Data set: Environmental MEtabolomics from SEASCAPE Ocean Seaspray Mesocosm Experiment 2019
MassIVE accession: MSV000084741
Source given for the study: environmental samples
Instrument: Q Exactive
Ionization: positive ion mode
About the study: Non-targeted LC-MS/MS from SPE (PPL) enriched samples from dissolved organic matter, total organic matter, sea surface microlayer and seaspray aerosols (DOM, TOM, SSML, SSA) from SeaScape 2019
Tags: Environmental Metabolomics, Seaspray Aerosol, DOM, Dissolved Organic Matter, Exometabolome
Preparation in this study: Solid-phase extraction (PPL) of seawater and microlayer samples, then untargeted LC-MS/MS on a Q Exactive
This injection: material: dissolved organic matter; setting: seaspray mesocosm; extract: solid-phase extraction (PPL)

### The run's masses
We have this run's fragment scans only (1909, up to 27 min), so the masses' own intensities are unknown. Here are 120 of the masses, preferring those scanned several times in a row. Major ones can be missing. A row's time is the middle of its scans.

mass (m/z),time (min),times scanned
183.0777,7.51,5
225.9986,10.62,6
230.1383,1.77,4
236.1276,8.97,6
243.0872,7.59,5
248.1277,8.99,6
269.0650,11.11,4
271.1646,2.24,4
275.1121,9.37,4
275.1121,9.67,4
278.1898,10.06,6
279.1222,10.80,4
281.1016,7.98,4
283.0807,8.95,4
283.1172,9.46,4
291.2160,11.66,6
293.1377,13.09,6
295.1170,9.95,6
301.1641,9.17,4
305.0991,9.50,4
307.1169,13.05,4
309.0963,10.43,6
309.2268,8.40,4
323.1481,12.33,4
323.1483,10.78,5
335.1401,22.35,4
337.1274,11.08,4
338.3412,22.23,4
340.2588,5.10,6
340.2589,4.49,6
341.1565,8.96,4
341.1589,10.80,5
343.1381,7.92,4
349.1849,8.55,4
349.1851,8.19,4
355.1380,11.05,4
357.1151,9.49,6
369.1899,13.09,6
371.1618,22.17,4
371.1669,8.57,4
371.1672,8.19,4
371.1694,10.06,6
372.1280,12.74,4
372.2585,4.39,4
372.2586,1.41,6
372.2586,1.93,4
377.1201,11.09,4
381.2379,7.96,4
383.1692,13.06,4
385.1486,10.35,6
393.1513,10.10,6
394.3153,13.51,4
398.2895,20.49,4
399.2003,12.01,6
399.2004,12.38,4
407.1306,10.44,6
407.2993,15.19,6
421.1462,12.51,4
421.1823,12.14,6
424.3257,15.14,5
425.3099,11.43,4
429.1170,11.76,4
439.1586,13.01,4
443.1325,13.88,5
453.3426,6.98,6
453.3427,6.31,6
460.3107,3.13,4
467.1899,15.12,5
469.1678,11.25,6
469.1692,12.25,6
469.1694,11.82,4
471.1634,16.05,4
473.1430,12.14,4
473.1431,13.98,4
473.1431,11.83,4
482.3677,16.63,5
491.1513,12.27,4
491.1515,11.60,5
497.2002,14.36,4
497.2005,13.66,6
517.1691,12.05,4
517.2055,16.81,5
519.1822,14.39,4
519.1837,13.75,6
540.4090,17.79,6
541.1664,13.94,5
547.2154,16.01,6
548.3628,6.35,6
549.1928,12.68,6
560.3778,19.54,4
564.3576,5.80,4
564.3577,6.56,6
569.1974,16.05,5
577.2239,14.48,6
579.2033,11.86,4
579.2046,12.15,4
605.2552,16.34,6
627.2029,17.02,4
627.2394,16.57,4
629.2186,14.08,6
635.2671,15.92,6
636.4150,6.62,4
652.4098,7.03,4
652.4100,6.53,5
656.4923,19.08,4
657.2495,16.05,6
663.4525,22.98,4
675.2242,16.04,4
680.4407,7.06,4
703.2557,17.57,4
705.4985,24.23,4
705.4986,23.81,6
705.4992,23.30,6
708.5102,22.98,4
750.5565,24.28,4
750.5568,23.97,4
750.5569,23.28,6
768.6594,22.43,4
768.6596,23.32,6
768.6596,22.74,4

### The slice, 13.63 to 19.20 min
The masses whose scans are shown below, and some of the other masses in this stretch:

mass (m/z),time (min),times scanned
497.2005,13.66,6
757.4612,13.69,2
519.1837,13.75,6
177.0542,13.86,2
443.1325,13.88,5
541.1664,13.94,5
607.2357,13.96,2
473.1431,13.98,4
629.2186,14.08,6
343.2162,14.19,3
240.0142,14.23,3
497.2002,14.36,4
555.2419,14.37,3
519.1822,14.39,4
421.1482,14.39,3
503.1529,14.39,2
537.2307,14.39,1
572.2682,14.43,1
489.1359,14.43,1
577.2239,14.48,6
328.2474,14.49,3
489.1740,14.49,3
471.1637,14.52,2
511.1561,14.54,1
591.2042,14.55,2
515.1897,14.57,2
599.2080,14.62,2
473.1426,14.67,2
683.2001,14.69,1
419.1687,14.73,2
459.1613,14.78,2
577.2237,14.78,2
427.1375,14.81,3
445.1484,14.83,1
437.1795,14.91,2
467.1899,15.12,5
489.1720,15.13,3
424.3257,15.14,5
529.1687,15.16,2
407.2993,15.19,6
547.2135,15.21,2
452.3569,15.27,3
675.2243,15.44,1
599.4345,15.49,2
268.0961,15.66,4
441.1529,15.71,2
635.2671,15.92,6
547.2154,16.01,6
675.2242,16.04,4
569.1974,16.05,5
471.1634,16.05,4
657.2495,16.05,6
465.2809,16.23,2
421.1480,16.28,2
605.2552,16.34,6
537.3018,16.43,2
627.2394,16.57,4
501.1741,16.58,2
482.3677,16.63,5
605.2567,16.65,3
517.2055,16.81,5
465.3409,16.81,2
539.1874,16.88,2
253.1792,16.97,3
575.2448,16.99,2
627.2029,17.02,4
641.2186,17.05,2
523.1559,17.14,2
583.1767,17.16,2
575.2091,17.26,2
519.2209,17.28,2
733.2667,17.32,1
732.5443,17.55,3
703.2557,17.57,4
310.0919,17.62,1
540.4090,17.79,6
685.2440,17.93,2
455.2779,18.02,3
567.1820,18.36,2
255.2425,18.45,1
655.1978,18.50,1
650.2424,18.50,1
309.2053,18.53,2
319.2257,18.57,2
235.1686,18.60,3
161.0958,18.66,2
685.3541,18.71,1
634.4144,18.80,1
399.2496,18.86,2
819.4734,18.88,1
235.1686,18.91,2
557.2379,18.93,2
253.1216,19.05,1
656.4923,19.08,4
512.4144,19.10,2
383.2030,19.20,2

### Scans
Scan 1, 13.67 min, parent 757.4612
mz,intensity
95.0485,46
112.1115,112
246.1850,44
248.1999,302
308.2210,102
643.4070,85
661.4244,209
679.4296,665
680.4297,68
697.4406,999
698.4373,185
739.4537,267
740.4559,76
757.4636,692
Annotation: Ion formula probably C42H65N2O10+. This scan alone may not settle the call.
Peak assignments: 757.4636 precursor; 698.4373 C41H62O9+•; 697.4406 C40H61N2O8+ (C2H4O2 lost); 679.4296 C40H59N2O7+ (C2H6O3 lost); 643.4070 C40H55N2O5+; 308.2210 C18H30NO3+; 248.1999 C16H26NO+; 246.1850 C16H24NO+; 112.1115 C7H14N+; 95.0485 C6H7O+

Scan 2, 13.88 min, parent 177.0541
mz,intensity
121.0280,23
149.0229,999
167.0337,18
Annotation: [M+H-H2O]+ of C10H10O4; best candidate, uncertain: Monoethyl phthalate, CCOC(=O)c1ccccc1C(=O)O.
Ranked candidates for C10H10O4 [M+H-H2O]+: Monoethyl phthalate, CCOC(=O)c1ccccc1C(=O)O: 63%; none of these: 37%
Peak assignments: 149.0229 C8H5O3+ (C2H4 lost)

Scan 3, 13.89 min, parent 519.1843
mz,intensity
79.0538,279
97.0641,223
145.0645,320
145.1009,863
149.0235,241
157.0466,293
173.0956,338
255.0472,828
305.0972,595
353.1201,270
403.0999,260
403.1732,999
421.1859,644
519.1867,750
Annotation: By mass alone: 145.1009 C11H13+, 97.0641 C6H9O+, 79.0538 C6H7+. No confident formula. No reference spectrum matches.

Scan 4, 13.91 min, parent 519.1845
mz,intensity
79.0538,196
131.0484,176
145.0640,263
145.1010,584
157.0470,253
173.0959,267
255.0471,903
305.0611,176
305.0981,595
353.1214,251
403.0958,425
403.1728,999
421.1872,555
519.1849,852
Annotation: Ion formula probably C24H32NaO11+. This scan alone may not settle the call.
Peak assignments: 519.1849 precursor; 353.1214 C17H21O8+; 305.0981 C14H18NaO6+; 255.0471 C9H12NaO7+; 173.0959 C12H13O+; 157.0470 C5H10NaO4+; 145.1010 C11H13+; 145.0640 C10H9O+; 131.0484 C9H7O+; 79.0538 C6H7+

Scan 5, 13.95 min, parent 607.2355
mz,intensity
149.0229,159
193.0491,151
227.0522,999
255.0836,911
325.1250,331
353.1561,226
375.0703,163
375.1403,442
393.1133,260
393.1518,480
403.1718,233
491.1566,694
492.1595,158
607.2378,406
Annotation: Ion formula probably C28H40NaO13+. This scan alone may not settle the call.
Peak assignments: 607.2378 precursor; 403.1718 C20H28NaO7+; 393.1518 C18H26NaO8+; 393.1133 C17H22NaO9+; 375.1403 C18H24NaO7+; 353.1561 C16H26NaO7+; 325.1250 C14H22NaO7+; 255.0836 C10H16NaO6+; 227.0522 C8H12NaO6+; 193.0491 C10H9O4+; 149.0229 C8H5O3+

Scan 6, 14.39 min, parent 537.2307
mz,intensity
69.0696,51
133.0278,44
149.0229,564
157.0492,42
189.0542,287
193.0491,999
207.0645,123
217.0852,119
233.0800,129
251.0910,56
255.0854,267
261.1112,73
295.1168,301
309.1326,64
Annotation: Ion formula probably C27H37O11+.
Peak assignments: 309.1326 C16H21O6+; 295.1168 C15H19O6+; 261.1112 C15H17O4+; 255.0854 C12H15O6+; 251.0910 C13H15O5+; 233.0800 C13H13O4+; 217.0852 C13H13O3+; 207.0645 C11H11O4+; 193.0491 C10H9O4+; 189.0542 C11H9O3+; 157.0492 C7H9O4+; 149.0229 C8H5O3+; 133.0278 C8H5O2+; 69.0696 C5H9+

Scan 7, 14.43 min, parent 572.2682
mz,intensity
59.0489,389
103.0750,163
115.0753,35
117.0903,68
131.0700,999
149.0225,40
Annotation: C27H42NO12+; most likely C27H38O12 as [M+NH4]+. No structure assigned. This ion alone may not settle the call.
Peak assignments: 131.0700 C6H11O3+; 117.0903 C6H13O2+; 103.0750 C5H11O2+; 59.0489 C3H7O+

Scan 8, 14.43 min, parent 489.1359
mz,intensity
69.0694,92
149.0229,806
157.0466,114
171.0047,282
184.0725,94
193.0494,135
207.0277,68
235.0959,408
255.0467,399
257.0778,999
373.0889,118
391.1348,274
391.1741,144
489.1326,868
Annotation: C22H26NaO11+; most likely C22H26O11 as [M+Na]+. No structure assigned.
Peak assignments: 489.1326 precursor; 391.1348 C18H24NaO8+ (C4H2O3 lost); 373.0889 C17H18NaO8+; 257.0778 C13H14NaO4+; 255.0467 C9H12NaO7+; 235.0959 C13H15O4+; 207.0277 C10H7O5+; 193.0494 C10H9O4+; 157.0466 C5H10NaO4+; 149.0229 C8H5O3+; 69.0694 C5H9+

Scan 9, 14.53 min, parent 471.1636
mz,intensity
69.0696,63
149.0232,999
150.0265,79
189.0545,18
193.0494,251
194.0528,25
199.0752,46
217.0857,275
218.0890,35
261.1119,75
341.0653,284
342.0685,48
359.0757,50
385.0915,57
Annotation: Ion formula probably C25H27O9+. This ion alone may not settle the call.
Peak assignments: 385.0915 C20H17O8+ (C5H10O lost); 359.0757 C18H15O8+; 341.0653 C18H13O7+; 261.1119 C15H17O4+; 217.0857 C13H13O3+; 199.0752 C13H11O2+; 193.0494 C10H9O4+; 149.0232 C8H5O3+; 69.0696 C5H9+

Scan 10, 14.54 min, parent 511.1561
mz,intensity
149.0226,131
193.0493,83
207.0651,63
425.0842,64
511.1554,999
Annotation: Ion formula probably C25H28NaO10+.
Peak assignments: 511.1554 precursor; 207.0651 C11H11O4+; 193.0493 C10H9O4+; 149.0226 C8H5O3+

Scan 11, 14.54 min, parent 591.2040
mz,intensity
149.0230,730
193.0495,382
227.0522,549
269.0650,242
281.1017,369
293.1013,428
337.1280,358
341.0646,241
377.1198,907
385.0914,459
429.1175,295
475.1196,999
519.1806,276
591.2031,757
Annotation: C27H36NaO13+; most likely C27H36O13 as [M+Na]+. No structure assigned. This scan alone may not settle the call.
Peak assignments: 591.2031 precursor; 519.1806 C24H32NaO11+ (C3H4O2 lost); 475.1196 C21H24NaO11+; 377.1198 C17H22NaO8+; 337.1280 C17H21O7+; 293.1013 C15H17O6+; 281.1017 C14H17O6+; 269.0650 C12H13O7+; 227.0522 C8H12NaO6+; 193.0495 C10H9O4+; 149.0230 C8H5O3+

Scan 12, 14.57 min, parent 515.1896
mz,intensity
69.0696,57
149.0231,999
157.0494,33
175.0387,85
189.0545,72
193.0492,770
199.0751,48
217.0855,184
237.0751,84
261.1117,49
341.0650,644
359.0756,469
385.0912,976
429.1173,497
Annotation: Ion formula probably C27H31O10+.
Peak assignments: 429.1173 C22H21O9+ (C5H10O lost); 385.0912 C20H17O8+; 359.0756 C18H15O8+; 341.0650 C18H13O7+; 261.1117 C15H17O4+; 237.0751 C12H13O5+; 217.0855 C13H13O3+; 199.0751 C13H11O2+; 193.0492 C10H9O4+; 189.0545 C11H9O3+; 175.0387 C10H7O3+; 149.0231 C8H5O3+; 69.0696 C5H9+

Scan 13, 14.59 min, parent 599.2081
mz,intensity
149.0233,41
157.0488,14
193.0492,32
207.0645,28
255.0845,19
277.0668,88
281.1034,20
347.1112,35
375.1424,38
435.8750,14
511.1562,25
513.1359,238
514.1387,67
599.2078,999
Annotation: C29H36NaO12+; most likely C29H36O12 as [M+Na]+. No structure assigned.
Peak assignments: 599.2078 precursor; 511.1562 C25H28NaO10+ (C4H8O2 lost); 375.1424 C20H23O7+; 347.1112 C18H19O7+; 277.0668 C12H14NaO6+; 207.0645 C11H11O4+; 193.0492 C10H9O4+; 157.0488 C7H9O4+; 149.0233 C8H5O3+

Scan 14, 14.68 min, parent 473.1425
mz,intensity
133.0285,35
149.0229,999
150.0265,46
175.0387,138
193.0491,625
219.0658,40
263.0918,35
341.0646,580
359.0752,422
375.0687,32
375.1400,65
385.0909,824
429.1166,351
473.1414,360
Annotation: [M+H]+ of C24H24O10; a weak lead is O=C1OCCOCCOC(=O)c2cccc(c2)C(=O)OCCOCCOC(=O)c2cccc1c2 or something close to it. Class: Carboxylic acids and derivatives.
Peak assignments: 473.1414 precursor; 429.1166 C22H21O9+ (C2H4O lost); 385.0909 C20H17O8+ (C4H8O2 lost); 359.0752 C18H15O8+; 341.0646 C18H13O7+; 193.0491 C10H9O4+; 175.0387 C10H7O3+; 149.0229 C8H5O3+

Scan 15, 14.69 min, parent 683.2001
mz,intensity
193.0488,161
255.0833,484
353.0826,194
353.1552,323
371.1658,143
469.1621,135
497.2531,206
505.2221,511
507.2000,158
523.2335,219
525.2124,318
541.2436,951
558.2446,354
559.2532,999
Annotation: No confident formula. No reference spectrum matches.

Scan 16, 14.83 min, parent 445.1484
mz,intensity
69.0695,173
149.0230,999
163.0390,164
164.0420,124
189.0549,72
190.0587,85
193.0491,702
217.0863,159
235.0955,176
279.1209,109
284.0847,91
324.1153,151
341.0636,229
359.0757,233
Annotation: C23H25O9+; most likely C23H24O9 as [M+H]+. No structure assigned.
Peak assignments: 359.0757 C18H15O8+ (C5H10O lost); 341.0636 C18H13O7+; 279.1209 C15H19O5+; 235.0955 C13H15O4+; 193.0491 C10H9O4+; 189.0549 C11H9O3+; 163.0390 C9H7O3+; 149.0230 C8H5O3+; 69.0695 C5H9+

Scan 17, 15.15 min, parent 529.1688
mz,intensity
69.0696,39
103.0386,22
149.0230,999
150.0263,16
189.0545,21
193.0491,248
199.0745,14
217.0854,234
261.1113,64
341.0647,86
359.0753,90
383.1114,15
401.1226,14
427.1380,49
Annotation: Ion formula probably C27H29O11+.
Peak assignments: 427.1380 C23H23O8+; 359.0753 C18H15O8+; 341.0647 C18H13O7+; 261.1113 C15H17O4+; 217.0854 C13H13O3+; 193.0491 C10H9O4+; 149.0230 C8H5O3+

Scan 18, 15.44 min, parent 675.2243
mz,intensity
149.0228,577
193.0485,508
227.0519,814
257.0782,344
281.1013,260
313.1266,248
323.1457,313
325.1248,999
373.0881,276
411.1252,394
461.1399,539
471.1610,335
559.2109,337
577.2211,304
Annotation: Ion formula probably C31H40NaO15+.
Peak assignments: 471.1610 C23H28NaO9+; 461.1399 C21H26NaO10+; 411.1252 C17H24NaO10+; 373.0881 C17H18NaO8+; 325.1248 C14H22NaO7+; 323.1457 C15H24NaO6+; 313.1266 C15H21O7+; 281.1013 C14H17O6+; 257.0782 C13H14NaO4+; 227.0519 C8H12NaO6+; 193.0485 C10H9O4+; 149.0228 C8H5O3+

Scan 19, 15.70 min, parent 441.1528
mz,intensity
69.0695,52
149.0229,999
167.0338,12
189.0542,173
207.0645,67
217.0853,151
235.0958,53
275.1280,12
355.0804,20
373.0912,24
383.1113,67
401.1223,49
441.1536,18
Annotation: [M+H]+ of C24H24O8; a weak lead is pharacine, O=C1OCCCCOC(=O)c2ccc(cc2)C(=O)OCCCCOC(=O)c2ccc1cc2 or something close to it. Class: Benzene and substituted derivatives.
Peak assignments: 441.1536 precursor; 401.1223 C21H21O8+ (C3H4 lost); 383.1113 C21H19O7+ (C3H6O lost); 235.0958 C13H15O4+; 217.0853 C13H13O3+; 207.0645 C11H11O4+; 189.0542 C11H9O3+; 149.0229 C8H5O3+; 69.0695 C5H9+

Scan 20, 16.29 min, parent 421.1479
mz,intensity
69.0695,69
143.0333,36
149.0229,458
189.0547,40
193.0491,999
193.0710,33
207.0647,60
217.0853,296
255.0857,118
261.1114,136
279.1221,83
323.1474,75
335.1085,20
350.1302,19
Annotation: Ion formula probably C21H25O9+.
Peak assignments: 323.1474 C17H23O6+ (C4H2O3 lost); 279.1221 C15H19O5+; 261.1114 C15H17O4+; 255.0857 C12H15O6+; 217.0853 C13H13O3+; 207.0647 C11H11O4+; 193.0491 C10H9O4+; 189.0547 C11H9O3+; 149.0229 C8H5O3+; 69.0695 C5H9+

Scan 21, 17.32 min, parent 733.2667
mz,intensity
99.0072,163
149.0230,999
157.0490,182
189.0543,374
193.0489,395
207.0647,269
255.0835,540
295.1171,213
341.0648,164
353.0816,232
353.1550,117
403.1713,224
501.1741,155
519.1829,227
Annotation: C34H46NaO16+; most likely C34H46O16 as [M+Na]+. No structure assigned. This scan alone may not settle the call.
Peak assignments: 501.1741 C26H29O10+; 403.1713 C20H28NaO7+; 353.1550 C16H26NaO7+; 341.0648 C18H13O7+; 295.1171 C15H19O6+; 255.0835 C10H16NaO6+; 207.0647 C11H11O4+; 193.0489 C10H9O4+; 189.0543 C11H9O3+; 157.0490 C7H9O4+; 149.0230 C8H5O3+; 99.0072 C4H3O3+

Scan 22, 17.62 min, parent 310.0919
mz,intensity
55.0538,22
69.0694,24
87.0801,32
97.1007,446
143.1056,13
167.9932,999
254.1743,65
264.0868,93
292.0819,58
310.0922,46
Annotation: [M+H]+ of C15H19NO2S2; a weak lead is 6-(1,3-benzothiazol-2-ylsulfanyl)-2,2-dimethylhexanoic acid, CC(C)(CCCCSc1nc2ccccc2s1)C(=O)O or something close to it. Class: Benzothiazoles.
Ranked candidates for C15H19NO2S2 [M+H]+: 6-(1,3-benzothiazol-2-ylsulfanyl)-2,2-dimethylhexanoic acid, CC(C)(CCCCSc1nc2ccccc2s1)C(=O)O: 33%; none of these: 67%
Peak assignments: 310.0922 precursor; 292.0819 C15H18NOS2+ (H2O lost); 264.0868 C14H18NS2+ (CH2O2 lost); 167.9932 C7H6NS2+; 97.1007 C7H13+

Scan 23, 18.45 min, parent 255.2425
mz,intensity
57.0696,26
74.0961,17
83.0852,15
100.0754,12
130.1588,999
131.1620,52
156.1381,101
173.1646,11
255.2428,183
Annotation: C15H31N2O+; most likely C15H30N2O as [M+H]+. No structure assigned.
Ranked candidates for C15H30N2O [M+H]+: 1,1-dibutyl-3-cyclohexylurea, CCCCN(CCCC)C(=O)NC1CCCCC1: 32%; 3-cyclohexyl-1,1-bis(2-methylpropyl)urea, CC(C)CN(CC(C)C)C(=O)NC1CCCCC1: 17%; none of these: 51%
Peak assignments: 255.2428 precursor; 156.1381 C9H18NO+ (C6H13N lost); 130.1588 C8H20N+

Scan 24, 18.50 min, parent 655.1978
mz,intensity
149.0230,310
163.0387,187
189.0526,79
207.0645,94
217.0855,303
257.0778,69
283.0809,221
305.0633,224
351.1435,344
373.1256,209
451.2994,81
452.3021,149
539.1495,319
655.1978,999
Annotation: C31H36NaO14+; most likely C31H36O14 as [M+Na]+. No structure assigned.
Peak assignments: 655.1978 precursor; 539.1495 C26H28NaO11+; 373.1256 C18H22NaO7+; 351.1435 C18H23O7+; 305.0633 C13H14NaO7+; 283.0809 C13H15O7+; 257.0778 C13H14NaO4+; 217.0855 C13H13O3+; 207.0645 C11H11O4+; 189.0526 C9H10NaO3+; 163.0387 C9H7O3+; 149.0230 C8H5O3+

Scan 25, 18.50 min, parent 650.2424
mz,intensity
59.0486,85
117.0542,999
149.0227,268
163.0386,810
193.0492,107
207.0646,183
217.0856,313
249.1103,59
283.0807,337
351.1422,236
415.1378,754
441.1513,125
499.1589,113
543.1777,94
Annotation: Appears at about the same time as scan 24, and the two masses fit one molecule, C31H36O14, as [M+Na]+ there and [M+NH4]+ here. The ion is then C31H40NO14+.
Peak assignments: 499.1589 C26H27O10+; 415.1378 C22H23O8+; 351.1422 C18H23O7+; 283.0807 C13H15O7+; 217.0856 C13H13O3+; 207.0646 C11H11O4+; 193.0492 C10H9O4+; 163.0386 C9H7O3+; 149.0227 C8H5O3+; 117.0542 C5H9O3+; 59.0486 C3H7O+

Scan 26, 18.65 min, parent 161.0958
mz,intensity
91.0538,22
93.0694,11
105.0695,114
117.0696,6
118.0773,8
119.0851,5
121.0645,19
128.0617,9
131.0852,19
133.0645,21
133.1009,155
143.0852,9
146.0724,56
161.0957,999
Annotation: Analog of 4-Phenyl-3-buten-2-one (CC(=O)C=Cc1ccccc1); mass difference +14.0157, +CH2. Ion C11H13O+, neutral C11H12O. Most simply one more CH2 (methylated form or homolog), position undetermined. Treat the relationship as a lead only.
Peak assignments: 161.0957 precursor; 146.0724 C10H10O+•; 143.0852 C11H11+ (H2O lost); 133.1009 C10H13+ (CO lost); 131.0852 C10H11+ (CH2O lost); 121.0645 C8H9O+ (C3H4 lost); 119.0851 C9H11+ (C2H2O lost); 117.0696 C9H9+ (C2H4O lost); 105.0695 C8H9+ (C3H4O lost); 93.0694 C7H9+ (C4H4O lost); 91.0538 C7H7+ (C4H6O lost)

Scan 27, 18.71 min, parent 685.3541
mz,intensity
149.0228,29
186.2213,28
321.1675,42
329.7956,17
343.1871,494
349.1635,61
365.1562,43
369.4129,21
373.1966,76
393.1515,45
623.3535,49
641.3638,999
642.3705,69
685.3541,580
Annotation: C36H54NaO11+; most likely C36H54O11 as [M+Na]+. No structure assigned.
Peak assignments: 685.3541 precursor; 641.3638 C35H54NaO9+ (CO2 lost); 623.3535 C35H52NaO8+ (CH2O3 lost); 393.1515 C18H26NaO8+; 373.1966 C20H30NaO5+; 365.1562 C17H26NaO7+; 349.1635 C19H25O6+; 343.1871 C19H28NaO4+

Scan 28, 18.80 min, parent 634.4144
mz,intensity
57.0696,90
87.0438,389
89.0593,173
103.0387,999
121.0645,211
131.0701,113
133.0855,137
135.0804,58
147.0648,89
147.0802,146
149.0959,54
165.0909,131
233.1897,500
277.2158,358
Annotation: C32H60NO11+; most likely C32H56O11 as [M+NH4]+. No structure assigned.
Ranked candidates for C32H56O11 [M+NH4]+: CC(C)(C)CC(C)(C)c1ccc(OCCOCCOCCOCCOCCOCCOCCOCCOCC(=O)O)cc1 (in silico): 9%; CCCCCCCCc1ccccc1OCCOCCOCCOCCOCCOCCOCCOCCOCC(=O)O: 6%; CCCCCCCCc1ccc(OCCOCCOCCOCCOCCOCCOCCOCCOCC(=O)O)cc1: 3%; none of these: 82%
Peak assignments: 277.2158 C18H29O2+; 233.1897 C16H25O+; 165.0909 C10H13O2+; 149.0959 C10H13O+; 147.0802 C10H11O+; 147.0648 C6H11O4+; 135.0804 C9H11O+; 133.0855 C6H13O3+; 131.0701 C6H11O3+; 121.0645 C8H9O+; 103.0387 C4H7O3+; 89.0593 C4H9O2+; 87.0438 C4H7O2+; 57.0696 C4H9+

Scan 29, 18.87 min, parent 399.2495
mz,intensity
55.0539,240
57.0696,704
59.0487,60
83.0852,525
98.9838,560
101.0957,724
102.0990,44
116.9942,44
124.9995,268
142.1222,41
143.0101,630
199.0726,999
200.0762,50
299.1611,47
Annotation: [M+H]+ of Tri(butoxyethyl)phosphate (C18H39O7P); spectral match. CCCCOCCOP(=O)(OCCOCCCC)OCCOCCCC.
Peak assignments: 299.1611 C12H28O6P+; 199.0726 C6H16O5P+; 143.0101 C2H8O5P+; 124.9995 C2H6O4P+; 101.0957 C6H13O+; 98.9838 H4O4P+; 83.0852 C6H11+; 59.0487 C3H7O+; 57.0696 C4H9+; 55.0539 C4H7+

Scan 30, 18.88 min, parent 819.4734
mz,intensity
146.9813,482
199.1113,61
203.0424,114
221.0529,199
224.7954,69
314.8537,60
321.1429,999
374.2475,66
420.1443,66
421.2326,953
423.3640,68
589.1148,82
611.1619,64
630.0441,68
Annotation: Comes out with scan 29, and the two masses fit one molecule, C18H39O7P, as [M+H]+ there and [2M+Na]+ here. Likely Tri(butoxyethyl)phosphate, CCCCOCCOP(=O)(OCCOCCCC)OCCOCCCC (C18H39O7P, [2M+Na]+). Class: Organic phosphoric acids and derivatives. This ion alone may not settle the call.
Peak assignments: 321.1429 C12H27NaO6P+; 199.1113 C14H15O+

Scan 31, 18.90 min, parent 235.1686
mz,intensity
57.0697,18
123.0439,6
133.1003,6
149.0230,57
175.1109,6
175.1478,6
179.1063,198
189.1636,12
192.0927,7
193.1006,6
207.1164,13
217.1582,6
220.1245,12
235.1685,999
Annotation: The ion is C15H23O2+.
Peak assignments: 235.1685 precursor; 189.1636 C14H21+ (CH2O2 lost); 179.1063 C11H15O2+ (C4H8 lost); 57.0697 C4H9+

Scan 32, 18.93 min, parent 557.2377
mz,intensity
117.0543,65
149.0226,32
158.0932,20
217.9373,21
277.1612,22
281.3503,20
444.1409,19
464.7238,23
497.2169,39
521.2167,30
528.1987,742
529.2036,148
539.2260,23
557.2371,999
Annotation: Ion C30H37O10+; neutral C30H36O10, RDBE 13; structure open.
Peak assignments: 557.2371 precursor; 528.1987 C28H32O10+•; 521.2167 C30H33O8+ (2 H2O lost); 497.2169 C28H33O8+ (C2H4O2 lost); 149.0226 C8H5O3+; 117.0543 C5H9O3+

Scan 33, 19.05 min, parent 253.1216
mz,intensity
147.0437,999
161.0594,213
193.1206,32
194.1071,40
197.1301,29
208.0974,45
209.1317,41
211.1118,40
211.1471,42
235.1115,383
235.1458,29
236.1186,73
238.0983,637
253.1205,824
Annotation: The ion is C17H17O2+.
Peak assignments: 253.1205 precursor; 238.0983 C16H14O2+•; 235.1115 C17H15O+ (H2O lost); 211.1118 C15H15O+ (C2H2O lost); 209.1317 C16H17+ (CO2 lost); 161.0594 C10H9O2+ (C7H8 lost); 147.0437 C9H7O2+

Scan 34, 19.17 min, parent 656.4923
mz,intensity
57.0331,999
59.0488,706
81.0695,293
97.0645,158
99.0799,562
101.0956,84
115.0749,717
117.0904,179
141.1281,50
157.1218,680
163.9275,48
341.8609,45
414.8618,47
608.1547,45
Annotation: C33H70NO11+; most likely C33H66O11 as [M+NH4]+. No structure assigned. Class: Organooxygen compounds.
Ranked candidates for C33H66O11 [M+NH4]+: C=CCOCC(C)OCC(C)OCC(C)OCC(C)OCC(C)OCC(C)OCC(C)OCC(C)OCC(C)OCC(C)O (in silico): 10%; C=CCOC(C)COC(C)COC(C)COC(C)COC(C)COC(C)COC(C)COC(C)COC(C)COC(C)CO (in silico): 8%; CCC(C)(C)C(=O)OCC(C)OCC(C)OCC(C)OCC(C)OCC(C)OCC(C)OCC(C)OCC(C)OCC(C)O: 3%; C=CCOCCCOCCCOCCCOCCCOCCCOCCCOCCCOCCCOCCCOCC(C)O: 3%; none of these: 76%
Peak assignments: 157.1218 C9H17O2+; 117.0904 C6H13O2+; 115.0749 C6H11O2+; 101.0956 C6H13O+; 99.0799 C6H11O+; 97.0645 C6H9O+; 81.0695 C6H9+; 59.0488 C3H7O+; 57.0331 C3H5O+

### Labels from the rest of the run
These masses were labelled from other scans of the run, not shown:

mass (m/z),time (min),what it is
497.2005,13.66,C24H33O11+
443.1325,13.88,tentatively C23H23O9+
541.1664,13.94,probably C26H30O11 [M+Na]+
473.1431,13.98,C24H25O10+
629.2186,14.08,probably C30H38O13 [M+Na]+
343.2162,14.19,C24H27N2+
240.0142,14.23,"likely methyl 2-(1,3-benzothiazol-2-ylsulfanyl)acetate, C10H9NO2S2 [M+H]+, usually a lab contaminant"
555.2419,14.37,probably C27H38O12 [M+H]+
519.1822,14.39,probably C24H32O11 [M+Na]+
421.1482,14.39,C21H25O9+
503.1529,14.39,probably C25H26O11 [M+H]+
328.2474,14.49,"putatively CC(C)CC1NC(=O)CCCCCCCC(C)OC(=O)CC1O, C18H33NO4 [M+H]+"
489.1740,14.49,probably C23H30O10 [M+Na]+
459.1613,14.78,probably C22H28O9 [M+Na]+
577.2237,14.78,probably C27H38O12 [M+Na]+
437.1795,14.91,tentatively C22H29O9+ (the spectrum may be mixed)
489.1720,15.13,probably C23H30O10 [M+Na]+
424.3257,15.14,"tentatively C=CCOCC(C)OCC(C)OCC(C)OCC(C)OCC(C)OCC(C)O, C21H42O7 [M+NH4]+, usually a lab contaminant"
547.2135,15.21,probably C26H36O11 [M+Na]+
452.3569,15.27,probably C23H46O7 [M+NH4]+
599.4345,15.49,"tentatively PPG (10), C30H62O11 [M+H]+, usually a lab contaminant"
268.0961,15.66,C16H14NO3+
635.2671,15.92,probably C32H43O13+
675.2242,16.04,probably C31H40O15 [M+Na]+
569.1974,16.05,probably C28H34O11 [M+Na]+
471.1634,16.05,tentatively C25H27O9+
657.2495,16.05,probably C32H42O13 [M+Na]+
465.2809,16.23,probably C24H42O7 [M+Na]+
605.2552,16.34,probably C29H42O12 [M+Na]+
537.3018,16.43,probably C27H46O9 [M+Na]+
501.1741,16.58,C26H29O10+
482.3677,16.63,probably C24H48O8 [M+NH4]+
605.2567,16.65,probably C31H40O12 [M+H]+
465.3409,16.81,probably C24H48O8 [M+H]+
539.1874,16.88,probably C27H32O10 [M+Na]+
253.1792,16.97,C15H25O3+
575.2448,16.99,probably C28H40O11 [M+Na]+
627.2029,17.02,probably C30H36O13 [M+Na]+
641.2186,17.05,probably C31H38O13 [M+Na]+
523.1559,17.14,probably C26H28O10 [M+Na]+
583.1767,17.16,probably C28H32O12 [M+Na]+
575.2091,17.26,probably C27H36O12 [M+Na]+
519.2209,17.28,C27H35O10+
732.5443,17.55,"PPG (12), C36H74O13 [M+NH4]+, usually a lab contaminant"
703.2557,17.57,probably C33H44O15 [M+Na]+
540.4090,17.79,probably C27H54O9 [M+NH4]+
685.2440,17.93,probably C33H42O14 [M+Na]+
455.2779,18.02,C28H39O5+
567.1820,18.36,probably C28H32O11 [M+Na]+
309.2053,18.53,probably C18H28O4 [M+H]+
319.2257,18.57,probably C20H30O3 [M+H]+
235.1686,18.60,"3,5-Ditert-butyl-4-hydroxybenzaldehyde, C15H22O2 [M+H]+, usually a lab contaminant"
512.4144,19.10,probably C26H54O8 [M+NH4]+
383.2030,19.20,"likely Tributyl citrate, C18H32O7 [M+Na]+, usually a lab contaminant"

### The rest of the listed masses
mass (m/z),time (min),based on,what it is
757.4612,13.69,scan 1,tentatively C42H65N2O10+
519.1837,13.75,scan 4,tentatively C24H32NaO11+
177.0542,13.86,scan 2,"tentatively Monoethyl phthalate, C10H10O4 [M+H-H2O]+, usually a lab contaminant"
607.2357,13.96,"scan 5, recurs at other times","tentatively C28H40NaO13+ (perhaps background, or a peak's tail)"
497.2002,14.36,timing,probably [M+H]+ of the molecule that gives 519.1822 (C24H32O11)
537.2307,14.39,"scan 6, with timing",probably [M+H-H2O]+ of the molecule that gives 555.2419 (C27H38O12)
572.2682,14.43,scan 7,probably C27H38O12 [M+NH4]+
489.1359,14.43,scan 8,probably C22H26O11 [M+Na]+
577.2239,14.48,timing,probably [M+Na]+ of the molecule that gives 572.2682 (C27H38O12)
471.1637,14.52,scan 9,"tentatively C25H27O9+, in a PEG-type series, so probably a contaminant"
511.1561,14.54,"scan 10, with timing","tentatively C25H28NaO10+, though it may just be [M+2Na-H]+ of the molecule that gives 489.1740 (C23H30O10)"
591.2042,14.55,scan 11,probably C27H36O13 [M+Na]+
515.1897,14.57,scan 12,"tentatively C27H31O10+, in a PEG-type series, so probably a contaminant"
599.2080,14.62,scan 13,probably C29H36O12 [M+Na]+
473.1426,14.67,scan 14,"tentatively O=C1OCCOCCOC(=O)c2cccc(c2)C(=O)OCCOCCOC(=O)c2cccc1c2 or an isomer, C24H24O10 [M+H]+, usually a lab contaminant"
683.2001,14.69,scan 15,unlabelled
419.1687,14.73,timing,probably [M+H-H2O]+ of the molecule that gives 459.1613 (C22H28O9)
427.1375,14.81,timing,probably [M+H-H2O]+ of the molecule that gives 445.1484 (C23H24O9)
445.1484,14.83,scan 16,probably C23H24O9 [M+H]+
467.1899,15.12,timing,probably [M+H]+ of the molecule that gives 489.1720 (C23H30O10)
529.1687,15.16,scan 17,tentatively C27H29O11+
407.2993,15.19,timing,"probably [M+H]+ of the molecule that gives 424.3257 (tentatively C=CCOCC(C)OCC(C)OCC(C)OCC(C)OCC(C)OCC(C)O), usually a lab contaminant"
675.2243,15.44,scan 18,tentatively C31H40NaO15+
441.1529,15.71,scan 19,"tentatively pharacine or an isomer, C24H24O8 [M+H]+, usually a lab contaminant"
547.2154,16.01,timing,probably [M+H]+ of the molecule that gives 569.1974 (C28H34O11)
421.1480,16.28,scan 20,tentatively C21H25O9+
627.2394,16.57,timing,probably [M+Na]+ of the molecule that gives 605.2567 (C31H40O12)
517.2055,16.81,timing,probably [M+H]+ of the molecule that gives 539.1874 (C27H32O10)
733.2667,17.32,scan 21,probably C34H46O16 [M+Na]+
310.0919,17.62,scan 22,"tentatively 6-(1,3-benzothiazol-2-ylsulfanyl)-2,2-dimethylhexanoic acid or an isomer, C15H19NO2S2 [M+H]+"
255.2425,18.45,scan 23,probably C15H30N2O [M+H]+
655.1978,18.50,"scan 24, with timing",probably [M+Na]+ of the molecule that gives 650.2424 (C31H36O14)
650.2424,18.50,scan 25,probably C31H36O14 [M+NH4]+
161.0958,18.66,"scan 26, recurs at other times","C11H13O+ (perhaps background, or a peak's tail)"
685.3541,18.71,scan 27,probably C36H54O11 [M+Na]+
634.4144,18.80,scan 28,probably C32H56O11 [M+NH4]+
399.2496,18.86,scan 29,"putatively Tri(butoxyethyl)phosphate, C18H39O7P [M+H]+, usually a lab contaminant"
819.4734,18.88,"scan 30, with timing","probably [2M+Na]+ of the molecule that gives 399.2496 (putatively Tri(butoxyethyl)phosphate), usually a lab contaminant"
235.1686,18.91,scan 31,C15H23O2+
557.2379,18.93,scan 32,C30H37O10+
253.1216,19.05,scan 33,C17H17O2+
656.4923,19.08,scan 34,probably C33H66O11 [M+NH4]+

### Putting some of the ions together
- At 14.37 min, 2 masses probably come from one molecule, C27H38O12: 555.2419 [M+H]+ and 537.2307 [M+H-H2O]+.
- At 14.39 min, 2 masses probably come from one molecule, C24H32O11: 519.1822 [M+Na]+ and 497.2002 [M+H]+.
- At 14.43 min, 2 masses probably come from one molecule, C27H38O12: 572.2682 [M+NH4]+ and 577.2239 [M+Na]+.
- At 14.78 min, 2 masses probably come from one molecule, C22H28O9: 459.1613 [M+Na]+ and 419.1687 [M+H-H2O]+.
- At 14.83 min, 2 masses probably come from one molecule, C23H24O9: 445.1484 [M+H]+ and 427.1375 [M+H-H2O]+.
- At 15.13 min, 2 masses probably come from one molecule, C23H30O10: 489.1720 [M+Na]+ and 467.1899 [M+H]+.
- At 15.14 min, 2 masses probably come from one molecule, tentatively C=CCOCC(C)OCC(C)OCC(C)OCC(C)OCC(C)OCC(C)O (C21H42O7), usually a lab contaminant: 424.3257 [M+NH4]+ and 407.2993 [M+H]+.
- At 16.05 min, 2 masses probably come from one molecule, C28H34O11: 569.1974 [M+Na]+ and 547.2154 [M+H]+.
- At 16.65 min, 2 masses probably come from one molecule, C31H40O12: 605.2567 [M+H]+ and 627.2394 [M+Na]+.
- At 16.88 min, 2 masses probably come from one molecule, C27H32O10: 539.1874 [M+Na]+ and 517.2055 [M+H]+.
- At 18.50 min, 2 masses probably come from one molecule, C31H36O14: 650.2424 [M+NH4]+ and 655.1978 [M+Na]+.
- At 18.86 min, 2 masses probably come from one molecule, putatively Tri(butoxyethyl)phosphate (C18H39O7P), usually a lab contaminant: 399.2496 [M+H]+ and 819.4734 [2M+Na]+.